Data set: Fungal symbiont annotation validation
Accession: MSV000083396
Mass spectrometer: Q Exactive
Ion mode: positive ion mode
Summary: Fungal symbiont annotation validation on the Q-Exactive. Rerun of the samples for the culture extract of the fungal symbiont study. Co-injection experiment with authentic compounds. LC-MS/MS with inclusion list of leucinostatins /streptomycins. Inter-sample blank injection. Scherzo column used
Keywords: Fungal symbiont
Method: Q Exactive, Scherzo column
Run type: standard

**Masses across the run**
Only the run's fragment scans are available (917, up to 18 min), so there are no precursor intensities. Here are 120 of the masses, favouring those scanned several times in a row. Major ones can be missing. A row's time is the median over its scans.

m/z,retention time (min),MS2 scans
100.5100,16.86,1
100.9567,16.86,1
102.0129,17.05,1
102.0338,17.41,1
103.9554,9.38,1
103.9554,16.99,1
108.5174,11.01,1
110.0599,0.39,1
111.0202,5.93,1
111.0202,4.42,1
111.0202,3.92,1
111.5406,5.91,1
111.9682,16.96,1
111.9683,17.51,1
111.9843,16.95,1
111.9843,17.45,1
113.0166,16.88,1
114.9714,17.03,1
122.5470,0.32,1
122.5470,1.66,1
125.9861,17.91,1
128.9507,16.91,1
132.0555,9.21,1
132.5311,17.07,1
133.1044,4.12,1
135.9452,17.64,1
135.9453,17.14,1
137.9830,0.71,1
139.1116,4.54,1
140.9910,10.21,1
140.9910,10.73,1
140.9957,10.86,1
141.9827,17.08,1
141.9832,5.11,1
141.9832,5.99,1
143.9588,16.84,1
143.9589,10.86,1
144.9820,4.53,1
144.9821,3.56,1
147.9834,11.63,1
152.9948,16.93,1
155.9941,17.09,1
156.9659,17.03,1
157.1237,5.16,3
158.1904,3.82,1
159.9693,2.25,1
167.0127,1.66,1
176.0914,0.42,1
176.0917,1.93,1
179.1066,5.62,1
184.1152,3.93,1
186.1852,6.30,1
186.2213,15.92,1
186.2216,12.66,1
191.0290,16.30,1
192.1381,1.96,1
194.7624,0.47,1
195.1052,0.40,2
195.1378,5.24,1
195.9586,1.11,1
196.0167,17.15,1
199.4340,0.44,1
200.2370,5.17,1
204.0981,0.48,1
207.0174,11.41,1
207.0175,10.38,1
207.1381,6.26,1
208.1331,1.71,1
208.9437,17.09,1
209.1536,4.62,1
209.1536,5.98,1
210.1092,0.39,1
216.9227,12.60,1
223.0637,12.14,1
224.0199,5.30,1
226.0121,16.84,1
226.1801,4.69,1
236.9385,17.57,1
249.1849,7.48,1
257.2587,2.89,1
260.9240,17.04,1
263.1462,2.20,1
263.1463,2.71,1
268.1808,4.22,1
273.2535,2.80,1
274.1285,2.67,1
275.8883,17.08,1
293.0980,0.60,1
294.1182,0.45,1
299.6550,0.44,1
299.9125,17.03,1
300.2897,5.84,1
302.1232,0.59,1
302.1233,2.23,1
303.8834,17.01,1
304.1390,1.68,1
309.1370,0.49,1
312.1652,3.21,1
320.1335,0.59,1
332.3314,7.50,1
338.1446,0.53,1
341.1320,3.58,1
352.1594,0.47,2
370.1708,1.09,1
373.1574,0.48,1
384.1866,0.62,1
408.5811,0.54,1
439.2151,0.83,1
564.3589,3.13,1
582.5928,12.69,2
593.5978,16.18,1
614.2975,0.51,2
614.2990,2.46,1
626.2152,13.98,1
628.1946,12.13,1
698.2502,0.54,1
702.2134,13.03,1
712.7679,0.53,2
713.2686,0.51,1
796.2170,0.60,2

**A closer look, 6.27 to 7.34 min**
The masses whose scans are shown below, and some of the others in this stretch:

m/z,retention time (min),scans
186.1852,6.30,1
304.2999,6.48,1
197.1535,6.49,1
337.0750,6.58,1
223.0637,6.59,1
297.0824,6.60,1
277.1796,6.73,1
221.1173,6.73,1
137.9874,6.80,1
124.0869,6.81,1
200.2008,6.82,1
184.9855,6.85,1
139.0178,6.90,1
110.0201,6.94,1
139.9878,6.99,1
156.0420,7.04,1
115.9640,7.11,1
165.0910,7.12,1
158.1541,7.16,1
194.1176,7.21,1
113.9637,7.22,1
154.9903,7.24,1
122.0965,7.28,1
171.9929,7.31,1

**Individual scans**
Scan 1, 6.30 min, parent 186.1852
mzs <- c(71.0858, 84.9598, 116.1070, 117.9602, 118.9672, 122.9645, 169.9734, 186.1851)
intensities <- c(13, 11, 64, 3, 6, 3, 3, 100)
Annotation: Ion C11H24NO+, likely [M+H]+ of C11H23NO; structure open. Confidence 0.95.
Structure candidates for C11H23NO [M+H]+, most likely first: CCC(C)CNC(=O)C(C)C(C)C (in silico) 0.12; N-[(2S)-2-methylbutyl]hexanamide, CCCCCC(=O)NCC(C)CC 0.08; 3-methyl-N-(2-methylbutyl)pentanamide, CCC(C)CNC(=O)CC(C)CC 0.08; N-pentylhexanamide, CCCCCNC(=O)CCCCC 0.07; other 0.65
Peak formulas, by exact mass: 71.0858 C5H11+; 116.1070 C6H14NO+; 186.1851 C11H24NO+ precursor

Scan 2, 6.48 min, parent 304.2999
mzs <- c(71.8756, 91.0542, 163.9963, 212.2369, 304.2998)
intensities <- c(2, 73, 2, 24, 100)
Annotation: Composition C21H38N+; not identified further. Confidence 1.00. Likely class: Benzene and substituted derivatives.
Peak formulas, by exact mass: 91.0542 C7H7+; 212.2369 C14H30N+; 304.2998 C21H38N+ precursor

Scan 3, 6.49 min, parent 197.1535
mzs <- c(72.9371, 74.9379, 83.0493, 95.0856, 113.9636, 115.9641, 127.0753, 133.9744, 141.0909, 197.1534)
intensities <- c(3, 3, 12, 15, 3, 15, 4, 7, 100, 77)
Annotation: Ion C12H21O2+, likely [M+H]+ of C12H20O2; structure open. Confidence 0.91.
Structure candidates for C12H20O2 [M+H]+, most likely first: 2-tert-butyl-5,5-dimethylcyclohexane-1,3-dione, CC1(C)CC(=O)C(C(C)(C)C)C(=O)C1 0.11; other 0.89
Peak formulas, by exact mass: 83.0493 C5H7O+; 95.0856 C7H11+; 127.0753 C7H11O2+; 141.0909 C8H13O2+; 197.1534 C12H21O2+ precursor

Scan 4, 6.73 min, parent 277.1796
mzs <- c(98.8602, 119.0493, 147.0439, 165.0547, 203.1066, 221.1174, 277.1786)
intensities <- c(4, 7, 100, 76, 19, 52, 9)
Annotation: Composition C17H25O3+; not identified further. Confidence 1.00. Likely class: Cinnamic acids and derivatives.
Peak formulas, by exact mass: 119.0493 C8H7O+; 147.0439 C9H7O2+; 165.0547 C9H9O3+; 203.1066 C13H15O2+; 221.1174 C13H17O3+; 277.1786 C17H25O3+ precursor

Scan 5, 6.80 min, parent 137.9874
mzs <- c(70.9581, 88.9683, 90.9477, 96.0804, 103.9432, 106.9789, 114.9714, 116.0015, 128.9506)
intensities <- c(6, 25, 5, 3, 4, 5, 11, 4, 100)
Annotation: Likely inorganic or metal-containing ion. Confidence 0.80.

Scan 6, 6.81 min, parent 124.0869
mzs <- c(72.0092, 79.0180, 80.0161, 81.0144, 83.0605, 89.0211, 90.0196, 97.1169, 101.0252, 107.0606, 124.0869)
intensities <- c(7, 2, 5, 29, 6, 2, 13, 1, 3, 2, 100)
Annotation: Ion formula probably C6H10N3+.

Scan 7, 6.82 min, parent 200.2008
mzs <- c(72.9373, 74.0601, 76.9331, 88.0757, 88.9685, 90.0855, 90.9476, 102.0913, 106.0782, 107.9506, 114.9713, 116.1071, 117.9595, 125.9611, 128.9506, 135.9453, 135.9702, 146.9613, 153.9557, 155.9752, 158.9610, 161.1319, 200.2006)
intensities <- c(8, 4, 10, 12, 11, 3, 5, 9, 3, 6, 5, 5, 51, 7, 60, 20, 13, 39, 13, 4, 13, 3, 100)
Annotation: Ion formula probably C12H26NO+. Much of the strong signal is not assigned to this ion.

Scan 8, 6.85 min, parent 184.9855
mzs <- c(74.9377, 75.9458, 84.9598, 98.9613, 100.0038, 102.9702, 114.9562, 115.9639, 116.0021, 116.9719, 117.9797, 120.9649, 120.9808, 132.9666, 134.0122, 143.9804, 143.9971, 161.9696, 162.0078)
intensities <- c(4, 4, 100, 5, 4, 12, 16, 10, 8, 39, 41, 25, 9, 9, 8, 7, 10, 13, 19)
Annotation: Likely inorganic or metal-containing ion. Confidence 0.80.

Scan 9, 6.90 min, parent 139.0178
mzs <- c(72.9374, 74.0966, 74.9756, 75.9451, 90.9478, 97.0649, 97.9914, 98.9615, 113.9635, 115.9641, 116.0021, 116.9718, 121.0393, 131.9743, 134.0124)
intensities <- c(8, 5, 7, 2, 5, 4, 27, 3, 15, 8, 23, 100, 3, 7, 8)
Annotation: Likely inorganic or metal-containing ion. Confidence 0.80.

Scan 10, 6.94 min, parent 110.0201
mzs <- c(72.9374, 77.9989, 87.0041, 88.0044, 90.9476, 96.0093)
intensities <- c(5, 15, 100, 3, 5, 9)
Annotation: Likely inorganic or metal-containing ion. A better scan would help confirm this. Confidence 0.90.

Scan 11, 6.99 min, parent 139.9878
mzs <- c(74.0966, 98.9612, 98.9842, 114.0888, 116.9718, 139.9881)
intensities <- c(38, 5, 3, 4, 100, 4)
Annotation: Likely inorganic or metal-containing ion. A better scan would help confirm this. Confidence 0.78.

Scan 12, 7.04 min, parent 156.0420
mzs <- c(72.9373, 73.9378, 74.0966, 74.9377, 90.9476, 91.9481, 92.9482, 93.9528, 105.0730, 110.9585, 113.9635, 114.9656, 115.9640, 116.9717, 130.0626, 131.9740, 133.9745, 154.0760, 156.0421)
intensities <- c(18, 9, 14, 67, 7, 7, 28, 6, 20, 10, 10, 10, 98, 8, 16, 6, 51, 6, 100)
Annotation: Likely inorganic or metal-containing ion. Confidence 0.80.

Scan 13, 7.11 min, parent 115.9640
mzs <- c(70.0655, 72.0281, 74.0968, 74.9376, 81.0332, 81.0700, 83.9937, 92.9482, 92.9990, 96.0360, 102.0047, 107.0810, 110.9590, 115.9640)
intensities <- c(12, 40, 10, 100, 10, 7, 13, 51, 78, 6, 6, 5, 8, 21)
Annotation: Formula: undetermined. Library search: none.

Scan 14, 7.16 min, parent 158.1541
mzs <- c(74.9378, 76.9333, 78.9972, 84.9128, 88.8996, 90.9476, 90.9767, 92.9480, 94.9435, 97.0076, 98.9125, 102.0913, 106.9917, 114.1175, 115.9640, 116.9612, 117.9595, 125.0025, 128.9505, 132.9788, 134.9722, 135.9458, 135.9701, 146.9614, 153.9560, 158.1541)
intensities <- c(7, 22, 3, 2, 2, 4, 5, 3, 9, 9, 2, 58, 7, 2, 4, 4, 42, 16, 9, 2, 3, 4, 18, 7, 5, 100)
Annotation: Ion C9H20NO+, likely [M+H]+ of C9H19NO; structure open.

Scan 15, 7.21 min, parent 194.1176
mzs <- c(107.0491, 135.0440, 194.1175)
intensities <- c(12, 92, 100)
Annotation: Composition C11H16NO2+; not identified further. Confidence 0.99.
Peak formulas, by exact mass: 107.0491 C7H7O+; 135.0440 C8H7O2+; 194.1175 C11H16NO2+ precursor

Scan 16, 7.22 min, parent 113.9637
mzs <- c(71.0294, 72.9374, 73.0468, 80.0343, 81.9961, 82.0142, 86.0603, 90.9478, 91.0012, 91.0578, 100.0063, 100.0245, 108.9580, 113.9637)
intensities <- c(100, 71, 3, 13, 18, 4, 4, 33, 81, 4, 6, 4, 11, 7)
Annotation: Probably not a sample metabolite as such: iron adduct ion, FeC2H4NO+. Confidence 0.97.

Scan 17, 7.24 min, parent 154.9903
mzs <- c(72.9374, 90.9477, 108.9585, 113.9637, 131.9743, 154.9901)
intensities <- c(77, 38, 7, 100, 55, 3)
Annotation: Likely inorganic or metal-containing ion. Confidence 0.80.

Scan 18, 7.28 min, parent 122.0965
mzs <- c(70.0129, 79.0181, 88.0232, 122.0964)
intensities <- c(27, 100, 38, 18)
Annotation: Ion formula probably C8H12N+. The call may need more than this one scan. Much of the strong signal is not assigned to this ion.

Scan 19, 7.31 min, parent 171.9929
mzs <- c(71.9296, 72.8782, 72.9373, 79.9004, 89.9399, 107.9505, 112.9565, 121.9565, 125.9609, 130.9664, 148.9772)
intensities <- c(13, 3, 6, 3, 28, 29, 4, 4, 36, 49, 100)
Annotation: Likely inorganic or metal-containing ion. Confidence 0.80.

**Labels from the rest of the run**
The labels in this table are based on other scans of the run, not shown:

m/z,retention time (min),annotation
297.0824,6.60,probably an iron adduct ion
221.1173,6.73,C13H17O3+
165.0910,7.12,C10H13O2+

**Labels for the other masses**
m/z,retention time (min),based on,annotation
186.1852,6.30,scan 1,probably C11H23NO [M+H]+
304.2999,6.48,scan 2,C21H38N+
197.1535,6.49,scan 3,probably C12H20O2 [M+H]+
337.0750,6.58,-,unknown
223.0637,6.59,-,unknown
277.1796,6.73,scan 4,C17H25O3+
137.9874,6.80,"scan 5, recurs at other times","probably an inorganic or metal-containing ion (perhaps background, or a peak's tail)"
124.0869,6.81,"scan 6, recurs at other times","tentatively C6H10N3+ (perhaps background, or a peak's tail)"
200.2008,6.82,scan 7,tentatively C12H26NO+ (the spectrum may be mixed)
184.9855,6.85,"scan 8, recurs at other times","probably an inorganic or metal-containing ion (perhaps background, or a peak's tail)"
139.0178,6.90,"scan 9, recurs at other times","probably an inorganic or metal-containing ion (perhaps background, or a peak's tail)"
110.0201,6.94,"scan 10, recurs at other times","probably an inorganic or metal-containing ion (perhaps background, or a peak's tail)"
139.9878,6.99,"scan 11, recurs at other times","probably an inorganic or metal-containing ion (perhaps background, or a peak's tail)"
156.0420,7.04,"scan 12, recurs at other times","probably an inorganic or metal-containing ion (perhaps background, or a peak's tail)"
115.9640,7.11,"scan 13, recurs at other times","unknown (perhaps background, or a peak's tail)"
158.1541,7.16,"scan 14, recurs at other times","probably C9H19NO [M+H]+ (perhaps background, or a peak's tail)"
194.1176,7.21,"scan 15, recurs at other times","C11H16NO2+ (perhaps background, or a peak's tail)"
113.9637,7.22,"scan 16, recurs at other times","probably an iron adduct ion (perhaps background, or a peak's tail)"
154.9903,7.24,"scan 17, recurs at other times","probably an inorganic or metal-containing ion (perhaps background, or a peak's tail)"
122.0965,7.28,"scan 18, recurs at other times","tentatively C8H12N+ (the spectrum may be mixed) (perhaps background, or a peak's tail)"
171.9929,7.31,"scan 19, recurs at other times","probably an inorganic or metal-containing ion (perhaps background, or a peak's tail)"